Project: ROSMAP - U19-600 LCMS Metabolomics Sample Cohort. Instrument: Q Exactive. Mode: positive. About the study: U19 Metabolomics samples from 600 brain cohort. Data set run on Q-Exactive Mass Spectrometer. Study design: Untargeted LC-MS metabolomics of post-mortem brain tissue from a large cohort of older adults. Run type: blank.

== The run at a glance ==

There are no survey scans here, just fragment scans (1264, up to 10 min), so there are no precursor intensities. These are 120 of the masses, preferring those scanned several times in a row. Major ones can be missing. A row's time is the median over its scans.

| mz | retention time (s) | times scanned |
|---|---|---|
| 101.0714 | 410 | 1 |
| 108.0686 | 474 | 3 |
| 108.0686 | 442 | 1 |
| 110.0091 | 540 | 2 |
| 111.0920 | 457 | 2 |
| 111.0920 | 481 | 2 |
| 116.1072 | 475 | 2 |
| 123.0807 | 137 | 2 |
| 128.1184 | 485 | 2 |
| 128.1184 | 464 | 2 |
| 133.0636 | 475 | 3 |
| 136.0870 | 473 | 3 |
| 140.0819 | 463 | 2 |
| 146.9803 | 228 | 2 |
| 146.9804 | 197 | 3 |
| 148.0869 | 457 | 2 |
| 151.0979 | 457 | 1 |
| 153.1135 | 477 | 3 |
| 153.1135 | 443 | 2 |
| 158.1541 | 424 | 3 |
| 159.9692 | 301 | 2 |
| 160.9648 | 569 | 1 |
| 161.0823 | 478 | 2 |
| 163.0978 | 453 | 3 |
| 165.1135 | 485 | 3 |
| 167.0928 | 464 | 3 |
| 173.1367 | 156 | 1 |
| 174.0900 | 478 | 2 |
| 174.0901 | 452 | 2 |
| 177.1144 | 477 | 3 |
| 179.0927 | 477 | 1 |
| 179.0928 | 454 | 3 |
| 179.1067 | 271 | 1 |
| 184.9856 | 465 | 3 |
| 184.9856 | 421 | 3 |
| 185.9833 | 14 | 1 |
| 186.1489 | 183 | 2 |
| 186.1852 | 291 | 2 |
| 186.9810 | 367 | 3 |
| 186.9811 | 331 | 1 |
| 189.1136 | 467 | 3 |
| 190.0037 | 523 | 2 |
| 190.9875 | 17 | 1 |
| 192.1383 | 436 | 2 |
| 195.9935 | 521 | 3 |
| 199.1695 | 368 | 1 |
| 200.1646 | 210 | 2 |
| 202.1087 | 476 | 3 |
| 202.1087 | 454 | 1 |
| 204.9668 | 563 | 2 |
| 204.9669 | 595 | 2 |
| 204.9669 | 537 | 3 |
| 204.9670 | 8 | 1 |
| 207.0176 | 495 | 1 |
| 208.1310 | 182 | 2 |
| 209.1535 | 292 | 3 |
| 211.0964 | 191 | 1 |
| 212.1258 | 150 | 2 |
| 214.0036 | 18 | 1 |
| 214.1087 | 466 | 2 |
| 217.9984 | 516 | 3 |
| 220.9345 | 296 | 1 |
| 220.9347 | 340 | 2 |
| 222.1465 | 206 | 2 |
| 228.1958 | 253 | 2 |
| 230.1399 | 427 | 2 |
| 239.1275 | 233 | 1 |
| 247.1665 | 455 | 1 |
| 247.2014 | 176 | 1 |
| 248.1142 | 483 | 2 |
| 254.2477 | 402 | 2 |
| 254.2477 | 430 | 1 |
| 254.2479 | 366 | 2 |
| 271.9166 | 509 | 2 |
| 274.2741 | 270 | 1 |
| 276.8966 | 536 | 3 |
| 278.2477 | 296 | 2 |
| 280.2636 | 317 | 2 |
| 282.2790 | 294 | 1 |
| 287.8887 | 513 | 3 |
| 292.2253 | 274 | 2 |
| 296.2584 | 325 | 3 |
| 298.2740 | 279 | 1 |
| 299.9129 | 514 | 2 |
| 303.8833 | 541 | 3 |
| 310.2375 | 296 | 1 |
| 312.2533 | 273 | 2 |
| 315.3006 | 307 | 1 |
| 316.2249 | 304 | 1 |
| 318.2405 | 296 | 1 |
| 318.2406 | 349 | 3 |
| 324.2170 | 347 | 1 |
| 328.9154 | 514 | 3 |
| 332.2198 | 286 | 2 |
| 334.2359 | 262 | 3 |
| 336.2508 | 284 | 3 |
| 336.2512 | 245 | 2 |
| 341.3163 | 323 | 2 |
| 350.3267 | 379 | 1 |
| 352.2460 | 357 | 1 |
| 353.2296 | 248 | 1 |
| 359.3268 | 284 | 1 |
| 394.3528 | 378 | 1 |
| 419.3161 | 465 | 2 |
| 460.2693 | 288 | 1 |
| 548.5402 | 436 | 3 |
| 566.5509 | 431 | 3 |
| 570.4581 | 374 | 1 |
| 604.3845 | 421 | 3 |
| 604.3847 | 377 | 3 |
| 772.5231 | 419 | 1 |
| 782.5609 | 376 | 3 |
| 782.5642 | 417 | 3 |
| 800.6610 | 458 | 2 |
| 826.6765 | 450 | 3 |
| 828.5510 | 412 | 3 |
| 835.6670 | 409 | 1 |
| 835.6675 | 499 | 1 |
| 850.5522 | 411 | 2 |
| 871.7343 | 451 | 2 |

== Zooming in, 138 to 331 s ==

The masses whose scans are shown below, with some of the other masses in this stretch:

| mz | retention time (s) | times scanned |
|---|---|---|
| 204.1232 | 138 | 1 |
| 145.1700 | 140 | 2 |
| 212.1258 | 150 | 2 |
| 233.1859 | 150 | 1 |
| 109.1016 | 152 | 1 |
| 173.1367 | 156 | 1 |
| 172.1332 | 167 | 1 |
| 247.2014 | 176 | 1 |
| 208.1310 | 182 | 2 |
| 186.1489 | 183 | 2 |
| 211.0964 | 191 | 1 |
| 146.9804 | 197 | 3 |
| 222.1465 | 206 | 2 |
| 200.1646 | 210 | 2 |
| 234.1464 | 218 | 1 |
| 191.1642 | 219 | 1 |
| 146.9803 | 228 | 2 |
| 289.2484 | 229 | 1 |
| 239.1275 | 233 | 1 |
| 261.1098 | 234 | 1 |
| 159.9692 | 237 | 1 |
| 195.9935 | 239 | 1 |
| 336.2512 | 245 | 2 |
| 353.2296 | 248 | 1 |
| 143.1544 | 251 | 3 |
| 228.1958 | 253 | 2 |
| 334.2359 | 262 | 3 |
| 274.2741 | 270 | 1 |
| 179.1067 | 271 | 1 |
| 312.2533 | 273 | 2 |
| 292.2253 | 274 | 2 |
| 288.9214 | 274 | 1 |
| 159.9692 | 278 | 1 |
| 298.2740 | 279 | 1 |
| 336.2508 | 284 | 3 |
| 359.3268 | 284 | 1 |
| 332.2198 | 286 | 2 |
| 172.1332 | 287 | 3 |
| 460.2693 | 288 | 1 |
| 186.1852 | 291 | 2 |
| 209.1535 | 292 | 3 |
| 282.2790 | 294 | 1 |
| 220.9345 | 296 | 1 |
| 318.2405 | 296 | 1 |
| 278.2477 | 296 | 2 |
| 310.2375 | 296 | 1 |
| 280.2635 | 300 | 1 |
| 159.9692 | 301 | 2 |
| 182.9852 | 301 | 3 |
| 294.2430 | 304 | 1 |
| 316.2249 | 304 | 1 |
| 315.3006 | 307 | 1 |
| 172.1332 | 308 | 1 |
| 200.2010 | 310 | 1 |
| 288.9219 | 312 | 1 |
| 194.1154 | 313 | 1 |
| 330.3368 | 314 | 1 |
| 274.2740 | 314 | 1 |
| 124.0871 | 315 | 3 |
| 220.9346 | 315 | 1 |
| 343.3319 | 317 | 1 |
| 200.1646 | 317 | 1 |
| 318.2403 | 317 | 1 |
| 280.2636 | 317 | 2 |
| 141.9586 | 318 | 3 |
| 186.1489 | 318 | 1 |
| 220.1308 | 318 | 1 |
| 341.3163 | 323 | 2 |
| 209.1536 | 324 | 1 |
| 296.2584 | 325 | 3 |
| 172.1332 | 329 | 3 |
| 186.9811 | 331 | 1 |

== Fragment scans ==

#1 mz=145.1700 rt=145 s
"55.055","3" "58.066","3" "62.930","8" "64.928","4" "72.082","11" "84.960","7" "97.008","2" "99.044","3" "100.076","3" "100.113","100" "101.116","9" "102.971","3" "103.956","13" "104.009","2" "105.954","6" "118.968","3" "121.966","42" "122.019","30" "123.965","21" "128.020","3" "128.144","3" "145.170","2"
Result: Ion C8H21N2+, likely [M+H]+ of C8H20N2; structure open. Likely class: Organonitrogen compounds.
Chance of each structure for C8H20N2 [M+H]+: N,N'-diethylbutane-1,4-diamine, CCNCCCCNCC 0.32; something else 0.68
Assigned peaks: m/z 145.170 precursor; m/z 100.113 C6H14N+; m/z 72.082 C4H10N+

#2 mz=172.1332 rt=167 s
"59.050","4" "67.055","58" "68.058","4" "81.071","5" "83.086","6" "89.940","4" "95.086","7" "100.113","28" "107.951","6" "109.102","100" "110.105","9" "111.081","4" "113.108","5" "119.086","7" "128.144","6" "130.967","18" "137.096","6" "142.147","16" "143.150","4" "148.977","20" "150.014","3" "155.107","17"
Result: The ion is C9H18NO2+.
Assigned peaks: m/z 155.107 C9H15O2+; m/z 137.096 C9H13O+; m/z 119.086 C9H11+; m/z 109.102 C8H13+; m/z 95.086 C7H11+; m/z 83.086 C6H11+; m/z 81.071 C6H9+; m/z 67.055 C5H7+; m/z 59.050 C3H7O+

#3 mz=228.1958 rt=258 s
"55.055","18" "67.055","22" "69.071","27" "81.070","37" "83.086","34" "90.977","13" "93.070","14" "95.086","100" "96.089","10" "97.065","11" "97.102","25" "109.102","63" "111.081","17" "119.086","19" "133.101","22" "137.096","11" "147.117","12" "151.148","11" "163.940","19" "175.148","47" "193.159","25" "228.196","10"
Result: The ion is C13H26NO2+. Likely class: Fatty Acyls.
Assigned peaks: m/z 228.196 precursor; m/z 193.159 C13H21O+; m/z 175.148 C13H19+; m/z 151.148 C11H19+; m/z 147.117 C11H15+; m/z 133.101 C10H13+; m/z 119.086 C9H11+; m/z 111.081 C7H11O+; m/z 109.102 C8H13+; m/z 97.102 C7H13+; m/z 97.065 C6H9O+; m/z 95.086 C7H11+; m/z 93.070 C7H9+; m/z 83.086 C6H11+; m/z 81.070 C6H9+; m/z 69.071 C5H9+; m/z 67.055 C5H7+; m/z 55.055 C4H7+

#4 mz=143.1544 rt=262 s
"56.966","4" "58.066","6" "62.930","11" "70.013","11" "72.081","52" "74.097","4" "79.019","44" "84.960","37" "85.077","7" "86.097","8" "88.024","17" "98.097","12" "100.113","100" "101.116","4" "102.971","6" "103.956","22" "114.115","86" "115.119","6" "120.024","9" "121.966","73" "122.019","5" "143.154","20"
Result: The ion is C8H19N2+.
Assigned peaks: m/z 143.154 precursor; m/z 100.113 C6H14N+; m/z 98.097 C6H12N+; m/z 86.097 C5H12N+; m/z 85.077 C4H9N2+; m/z 72.081 C4H10N+; m/z 58.066 C3H8N+

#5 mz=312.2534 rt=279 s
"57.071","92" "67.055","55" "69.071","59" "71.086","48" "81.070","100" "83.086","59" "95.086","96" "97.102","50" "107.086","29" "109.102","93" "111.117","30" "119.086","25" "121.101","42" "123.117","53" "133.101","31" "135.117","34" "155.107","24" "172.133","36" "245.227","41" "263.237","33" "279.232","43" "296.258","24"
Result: The ion is C18H34NO3+.
Assigned peaks: m/z 172.133 C9H18NO2+; m/z 155.107 C9H15O2+; m/z 135.117 C10H15+; m/z 133.101 C10H13+; m/z 123.117 C9H15+; m/z 121.101 C9H13+; m/z 119.086 C9H11+; m/z 111.117 C8H15+; m/z 109.102 C8H13+; m/z 107.086 C8H11+; m/z 97.102 C7H13+; m/z 95.086 C7H11+; m/z 83.086 C6H11+; m/z 81.070 C6H9+; m/z 71.086 C5H11+; m/z 69.071 C5H9+; m/z 67.055 C5H7+; m/z 57.071 C4H9+

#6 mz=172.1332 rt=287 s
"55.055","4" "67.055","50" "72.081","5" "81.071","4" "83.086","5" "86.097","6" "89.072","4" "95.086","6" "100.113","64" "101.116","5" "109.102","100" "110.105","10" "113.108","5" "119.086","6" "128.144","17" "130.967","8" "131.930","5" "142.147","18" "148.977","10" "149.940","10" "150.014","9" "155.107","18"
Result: The ion is C9H18NO2+.
Assigned peaks: m/z 155.107 C9H15O2+; m/z 119.086 C9H11+; m/z 109.102 C8H13+; m/z 95.086 C7H11+; m/z 83.086 C6H11+; m/z 81.071 C6H9+; m/z 67.055 C5H7+; m/z 55.055 C4H7+

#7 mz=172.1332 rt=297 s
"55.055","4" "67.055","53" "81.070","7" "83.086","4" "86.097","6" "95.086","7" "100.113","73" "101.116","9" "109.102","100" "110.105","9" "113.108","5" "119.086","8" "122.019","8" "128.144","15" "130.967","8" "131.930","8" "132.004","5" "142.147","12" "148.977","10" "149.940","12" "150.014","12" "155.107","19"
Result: The ion is C9H18NO2+.
Assigned peaks: m/z 155.107 C9H15O2+; m/z 119.086 C9H11+; m/z 109.102 C8H13+; m/z 95.086 C7H11+; m/z 83.086 C6H11+; m/z 81.070 C6H9+; m/z 67.055 C5H7+; m/z 55.055 C4H7+

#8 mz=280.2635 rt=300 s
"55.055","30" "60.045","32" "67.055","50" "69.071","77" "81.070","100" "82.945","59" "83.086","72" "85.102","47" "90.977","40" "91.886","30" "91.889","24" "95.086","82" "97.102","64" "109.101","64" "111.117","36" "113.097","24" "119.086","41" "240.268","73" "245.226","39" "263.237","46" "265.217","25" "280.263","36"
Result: The ion is C18H34NO+.
Assigned peaks: m/z 280.263 precursor; m/z 263.237 C18H31O+; m/z 245.226 C18H29+; m/z 119.086 C9H11+; m/z 113.097 C7H13O+; m/z 111.117 C8H15+; m/z 109.101 C8H13+; m/z 97.102 C7H13+; m/z 95.086 C7H11+; m/z 85.102 C6H13+; m/z 83.086 C6H11+; m/z 81.070 C6H9+; m/z 69.071 C5H9+; m/z 67.055 C5H7+; m/z 60.045 C2H6NO+; m/z 55.055 C4H7+

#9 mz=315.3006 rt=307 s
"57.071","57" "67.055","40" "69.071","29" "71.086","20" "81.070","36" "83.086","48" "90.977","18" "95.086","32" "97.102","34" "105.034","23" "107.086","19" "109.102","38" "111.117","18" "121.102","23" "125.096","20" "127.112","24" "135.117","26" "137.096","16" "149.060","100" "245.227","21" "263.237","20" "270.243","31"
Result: Best ion formula, uncertain: C18H39N2O2+. Another ion of the same compound would help confirm this.
Assigned peaks: m/z 270.243 C16H32NO2+; m/z 137.096 C9H13O+; m/z 135.117 C10H15+; m/z 127.112 C8H15O+; m/z 125.096 C8H13O+; m/z 121.102 C9H13+; m/z 111.117 C8H15+; m/z 109.102 C8H13+; m/z 107.086 C8H11+; m/z 97.102 C7H13+; m/z 95.086 C7H11+; m/z 83.086 C6H11+; m/z 81.070 C6H9+; m/z 71.086 C5H11+; m/z 69.071 C5H9+; m/z 67.055 C5H7+; m/z 57.071 C4H9+

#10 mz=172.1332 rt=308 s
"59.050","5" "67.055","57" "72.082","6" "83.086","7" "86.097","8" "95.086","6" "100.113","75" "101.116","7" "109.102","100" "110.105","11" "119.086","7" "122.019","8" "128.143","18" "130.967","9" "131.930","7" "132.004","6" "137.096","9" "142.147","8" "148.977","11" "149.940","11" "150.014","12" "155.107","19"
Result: The ion is C9H18NO2+.
Assigned peaks: m/z 155.107 C9H15O2+; m/z 137.096 C9H13O+; m/z 119.086 C9H11+; m/z 109.102 C8H13+; m/z 95.086 C7H11+; m/z 83.086 C6H11+; m/z 67.055 C5H7+; m/z 59.050 C3H7O+

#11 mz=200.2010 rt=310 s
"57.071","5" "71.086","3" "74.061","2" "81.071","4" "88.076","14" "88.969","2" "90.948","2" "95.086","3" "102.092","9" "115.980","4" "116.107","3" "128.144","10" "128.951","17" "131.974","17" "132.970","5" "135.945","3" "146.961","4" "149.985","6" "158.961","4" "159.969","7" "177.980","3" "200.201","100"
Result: Ion C12H26NO+, likely [M+H]+ of C12H25NO; structure open.

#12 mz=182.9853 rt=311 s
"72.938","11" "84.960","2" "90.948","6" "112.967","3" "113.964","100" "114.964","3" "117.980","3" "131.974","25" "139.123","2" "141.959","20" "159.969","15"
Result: Likely inorganic or metal-containing ion.

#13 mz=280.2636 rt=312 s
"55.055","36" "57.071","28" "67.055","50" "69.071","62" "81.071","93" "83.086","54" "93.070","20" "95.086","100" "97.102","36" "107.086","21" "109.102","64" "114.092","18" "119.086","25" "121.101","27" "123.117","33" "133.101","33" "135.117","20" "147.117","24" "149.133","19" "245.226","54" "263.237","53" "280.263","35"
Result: Tentatively the lipid FA 18:2 amide (C18H33NO, [M+H]+).
Assigned peaks: m/z 280.263 precursor; m/z 263.237 C18H31O+; m/z 245.226 C18H29+; m/z 149.133 C11H17+; m/z 147.117 C11H15+; m/z 135.117 C10H15+; m/z 133.101 C10H13+; m/z 123.117 C9H15+; m/z 121.101 C9H13+; m/z 119.086 C9H11+; m/z 114.092 C6H12NO+; m/z 109.102 C8H13+; m/z 107.086 C8H11+; m/z 97.102 C7H13+; m/z 95.086 C7H11+; m/z 93.070 C7H9+; m/z 83.086 C6H11+; m/z 81.071 C6H9+; m/z 69.071 C5H9+; m/z 67.055 C5H7+; m/z 57.071 C4H9+; m/z 55.055 C4H7+

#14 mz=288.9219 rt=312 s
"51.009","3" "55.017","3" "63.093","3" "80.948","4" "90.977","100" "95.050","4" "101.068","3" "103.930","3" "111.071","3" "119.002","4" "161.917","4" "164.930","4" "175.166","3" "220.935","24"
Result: Likely inorganic or metal-containing ion.

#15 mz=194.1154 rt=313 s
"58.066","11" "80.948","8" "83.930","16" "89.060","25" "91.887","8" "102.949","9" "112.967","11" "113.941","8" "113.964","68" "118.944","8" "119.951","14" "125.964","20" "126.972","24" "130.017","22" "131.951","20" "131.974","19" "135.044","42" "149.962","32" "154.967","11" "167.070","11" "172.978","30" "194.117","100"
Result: Likely inorganic or metal-containing ion. A better scan would help confirm this.

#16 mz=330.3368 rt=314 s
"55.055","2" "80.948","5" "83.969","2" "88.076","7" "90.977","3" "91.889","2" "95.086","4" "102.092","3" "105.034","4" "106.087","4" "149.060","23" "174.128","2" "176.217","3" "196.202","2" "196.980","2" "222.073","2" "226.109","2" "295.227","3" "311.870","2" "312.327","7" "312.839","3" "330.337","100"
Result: The ion is C20H44NO2+.

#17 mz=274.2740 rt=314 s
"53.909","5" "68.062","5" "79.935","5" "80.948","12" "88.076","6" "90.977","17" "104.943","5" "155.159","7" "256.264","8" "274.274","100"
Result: Best ion formula, uncertain: C16H36NO2+.

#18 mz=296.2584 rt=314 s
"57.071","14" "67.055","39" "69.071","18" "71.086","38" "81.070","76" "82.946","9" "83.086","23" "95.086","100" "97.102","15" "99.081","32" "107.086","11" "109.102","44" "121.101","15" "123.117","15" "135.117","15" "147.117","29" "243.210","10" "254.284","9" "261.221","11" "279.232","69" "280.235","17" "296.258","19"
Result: The ion is C18H34NO2+.
Assigned peaks: m/z 296.258 precursor; m/z 279.232 C18H31O2+; m/z 261.221 C18H29O+; m/z 243.210 C18H27+; m/z 147.117 C11H15+; m/z 135.117 C10H15+; m/z 123.117 C9H15+; m/z 121.101 C9H13+; m/z 109.102 C8H13+; m/z 107.086 C8H11+; m/z 99.081 C6H11O+; m/z 97.102 C7H13+; m/z 95.086 C7H11+; m/z 83.086 C6H11+; m/z 81.070 C6H9+; m/z 71.086 C5H11+; m/z 69.071 C5H9+; m/z 67.055 C5H7+; m/z 57.071 C4H9+

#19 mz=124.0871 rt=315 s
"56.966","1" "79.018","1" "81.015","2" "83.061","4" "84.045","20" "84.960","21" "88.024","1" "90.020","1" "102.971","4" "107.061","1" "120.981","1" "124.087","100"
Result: Best ion formula, uncertain: C6H10N3+. A better scan would help confirm this.

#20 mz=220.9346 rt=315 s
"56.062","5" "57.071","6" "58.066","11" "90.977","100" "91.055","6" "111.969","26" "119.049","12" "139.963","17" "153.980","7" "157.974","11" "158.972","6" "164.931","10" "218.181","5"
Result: Likely inorganic or metal-containing ion.

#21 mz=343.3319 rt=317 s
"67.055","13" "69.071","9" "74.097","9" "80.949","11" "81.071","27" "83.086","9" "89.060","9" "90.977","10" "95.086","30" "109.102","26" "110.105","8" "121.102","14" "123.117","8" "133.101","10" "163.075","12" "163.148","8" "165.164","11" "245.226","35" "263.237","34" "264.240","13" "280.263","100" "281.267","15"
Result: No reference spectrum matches. Candidate ion formulas, none certain: C20H43N2O2+, score 0.39.

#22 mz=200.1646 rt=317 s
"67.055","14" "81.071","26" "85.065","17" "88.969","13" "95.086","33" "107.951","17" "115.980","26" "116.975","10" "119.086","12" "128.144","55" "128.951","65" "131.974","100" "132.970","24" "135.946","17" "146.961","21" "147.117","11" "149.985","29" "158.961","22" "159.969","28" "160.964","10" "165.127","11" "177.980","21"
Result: Best ion formula, uncertain: C11H22NO2+. Much of the strong signal is not assigned to this ion.

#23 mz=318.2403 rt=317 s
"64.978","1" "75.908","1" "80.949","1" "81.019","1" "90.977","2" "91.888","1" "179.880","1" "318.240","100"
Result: The ion is C18H33NNaO2+. Another ion of the same compound would help confirm this.

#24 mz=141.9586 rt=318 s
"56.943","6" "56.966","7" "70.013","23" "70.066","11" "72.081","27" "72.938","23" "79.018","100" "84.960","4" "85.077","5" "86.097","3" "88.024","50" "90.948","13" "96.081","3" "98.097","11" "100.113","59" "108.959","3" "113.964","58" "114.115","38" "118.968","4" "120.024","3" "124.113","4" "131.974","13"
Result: Reads as iron adduct ion (FeC3H4NO2+). A better scan would help confirm this.

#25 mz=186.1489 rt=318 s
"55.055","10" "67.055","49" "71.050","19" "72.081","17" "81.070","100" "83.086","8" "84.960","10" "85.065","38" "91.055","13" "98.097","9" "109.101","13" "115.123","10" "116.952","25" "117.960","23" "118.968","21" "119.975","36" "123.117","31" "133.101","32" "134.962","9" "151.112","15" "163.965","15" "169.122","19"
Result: Ion C10H20NO2+, likely [M+NH4]+ of C10H16O2; structure open.
Assigned peaks: m/z 169.122 C10H17O2+; m/z 151.112 C10H15O+; m/z 133.101 C10H13+; m/z 123.117 C9H15+; m/z 109.101 C8H13+; m/z 91.055 C7H7+; m/z 85.065 C5H9O+; m/z 83.086 C6H11+; m/z 81.070 C6H9+; m/z 71.050 C4H7O+; m/z 67.055 C5H7+; m/z 55.055 C4H7+

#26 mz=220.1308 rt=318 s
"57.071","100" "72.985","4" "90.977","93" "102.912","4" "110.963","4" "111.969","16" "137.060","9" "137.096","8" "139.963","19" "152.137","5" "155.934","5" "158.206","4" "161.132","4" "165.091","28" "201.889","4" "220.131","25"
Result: Likely inorganic or metal-containing ion. A better scan would help confirm this.

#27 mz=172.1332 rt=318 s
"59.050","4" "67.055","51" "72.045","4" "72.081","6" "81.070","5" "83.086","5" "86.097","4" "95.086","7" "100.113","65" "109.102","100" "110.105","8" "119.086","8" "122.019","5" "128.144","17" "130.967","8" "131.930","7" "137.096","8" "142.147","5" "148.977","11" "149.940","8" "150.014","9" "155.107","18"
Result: The ion is C9H18NO2+.
Assigned peaks: m/z 155.107 C9H15O2+; m/z 137.096 C9H13O+; m/z 119.086 C9H11+; m/z 109.102 C8H13+; m/z 95.086 C7H11+; m/z 83.086 C6H11+; m/z 81.070 C6H9+; m/z 67.055 C5H7+

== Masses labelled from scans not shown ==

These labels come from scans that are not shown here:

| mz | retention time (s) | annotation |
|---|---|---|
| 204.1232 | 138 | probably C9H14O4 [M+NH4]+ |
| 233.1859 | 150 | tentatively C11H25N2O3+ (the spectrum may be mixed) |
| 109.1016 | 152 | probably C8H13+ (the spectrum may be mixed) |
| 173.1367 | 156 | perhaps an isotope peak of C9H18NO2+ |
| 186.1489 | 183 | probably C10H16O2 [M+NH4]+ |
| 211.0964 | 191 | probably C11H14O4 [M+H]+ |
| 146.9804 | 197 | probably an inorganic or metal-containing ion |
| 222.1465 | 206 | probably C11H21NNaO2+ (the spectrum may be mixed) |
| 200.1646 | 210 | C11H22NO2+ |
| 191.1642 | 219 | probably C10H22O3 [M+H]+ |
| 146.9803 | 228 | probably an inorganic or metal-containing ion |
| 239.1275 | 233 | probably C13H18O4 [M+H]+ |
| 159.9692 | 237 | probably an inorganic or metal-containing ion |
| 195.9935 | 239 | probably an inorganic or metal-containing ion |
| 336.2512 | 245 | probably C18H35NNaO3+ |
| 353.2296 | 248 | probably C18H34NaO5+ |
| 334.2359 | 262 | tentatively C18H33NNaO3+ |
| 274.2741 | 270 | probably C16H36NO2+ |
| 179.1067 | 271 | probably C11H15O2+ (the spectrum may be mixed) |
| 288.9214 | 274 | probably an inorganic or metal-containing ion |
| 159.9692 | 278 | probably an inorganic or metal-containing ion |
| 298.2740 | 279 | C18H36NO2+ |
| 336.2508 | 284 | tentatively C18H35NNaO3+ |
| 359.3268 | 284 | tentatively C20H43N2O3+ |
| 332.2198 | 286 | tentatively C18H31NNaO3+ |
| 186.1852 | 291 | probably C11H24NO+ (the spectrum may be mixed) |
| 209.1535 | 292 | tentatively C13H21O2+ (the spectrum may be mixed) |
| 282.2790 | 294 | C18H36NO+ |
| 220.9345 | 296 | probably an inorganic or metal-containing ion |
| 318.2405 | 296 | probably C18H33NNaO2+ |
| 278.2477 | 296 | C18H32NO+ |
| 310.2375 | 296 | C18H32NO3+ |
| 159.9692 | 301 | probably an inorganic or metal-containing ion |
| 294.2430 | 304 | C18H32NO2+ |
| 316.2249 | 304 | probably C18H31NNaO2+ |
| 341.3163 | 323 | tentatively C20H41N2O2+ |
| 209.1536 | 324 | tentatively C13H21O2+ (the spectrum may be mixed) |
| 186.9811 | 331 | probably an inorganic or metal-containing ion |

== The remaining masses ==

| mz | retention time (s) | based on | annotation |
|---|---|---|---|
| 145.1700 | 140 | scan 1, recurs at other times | probably C8H20N2 [M+H]+ (perhaps background, or a peak's tail) |
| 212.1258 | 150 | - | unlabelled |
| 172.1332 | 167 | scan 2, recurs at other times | C9H18NO2+ (perhaps background, or a peak's tail) |
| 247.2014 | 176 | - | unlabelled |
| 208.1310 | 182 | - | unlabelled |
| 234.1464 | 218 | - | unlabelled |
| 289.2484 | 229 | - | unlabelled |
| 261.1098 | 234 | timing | probably [M+Na]+ of the molecule that gives 239.1275 (C13H18O4) |
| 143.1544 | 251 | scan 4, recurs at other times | C8H19N2+ (perhaps background, or a peak's tail) |
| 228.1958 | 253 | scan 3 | C13H26NO2+ |
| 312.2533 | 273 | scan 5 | C18H34NO3+ |
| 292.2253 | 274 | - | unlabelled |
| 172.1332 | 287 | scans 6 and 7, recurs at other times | C9H18NO2+ (perhaps background, or a peak's tail) |
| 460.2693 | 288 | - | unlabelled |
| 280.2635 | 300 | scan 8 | C18H34NO+ |
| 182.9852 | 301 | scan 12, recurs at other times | probably an inorganic or metal-containing ion (perhaps background, or a peak's tail) |
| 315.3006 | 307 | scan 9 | tentatively C18H39N2O2+ |
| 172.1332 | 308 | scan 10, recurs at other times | C9H18NO2+ (perhaps background, or a peak's tail) |
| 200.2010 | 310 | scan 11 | probably C12H25NO [M+H]+ |
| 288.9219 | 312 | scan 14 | probably an inorganic or metal-containing ion |
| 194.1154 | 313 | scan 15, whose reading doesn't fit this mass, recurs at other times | unlabelled (perhaps background, or a peak's tail) |
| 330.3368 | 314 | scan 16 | probably C20H44NO2+ |
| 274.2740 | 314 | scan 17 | tentatively C16H36NO2+ |
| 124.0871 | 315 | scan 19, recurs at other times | tentatively C6H10N3+ (perhaps background, or a peak's tail) |
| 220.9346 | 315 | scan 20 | probably an inorganic or metal-containing ion |
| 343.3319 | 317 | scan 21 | unlabelled |
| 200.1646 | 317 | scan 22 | tentatively C11H22NO2+ (the spectrum may be mixed) |
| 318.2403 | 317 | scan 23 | probably C18H33NNaO2+ |
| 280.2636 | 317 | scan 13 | tentatively FA 18:2 amide, C18H33NO [M+H]+ |
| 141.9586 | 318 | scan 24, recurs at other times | probably an iron adduct ion (perhaps background, or a peak's tail) |
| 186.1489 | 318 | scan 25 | probably C10H16O2 [M+NH4]+ |
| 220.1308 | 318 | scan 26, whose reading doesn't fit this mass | unlabelled |
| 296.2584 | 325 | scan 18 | C18H34NO2+ |
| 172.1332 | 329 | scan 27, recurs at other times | C9H18NO2+ (perhaps background, or a peak's tail) |

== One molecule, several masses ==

- At 233 s, 2 masses probably come from one molecule, C13H18O4: 239.1275 [M+H]+ and 261.1098 [M+Na]+.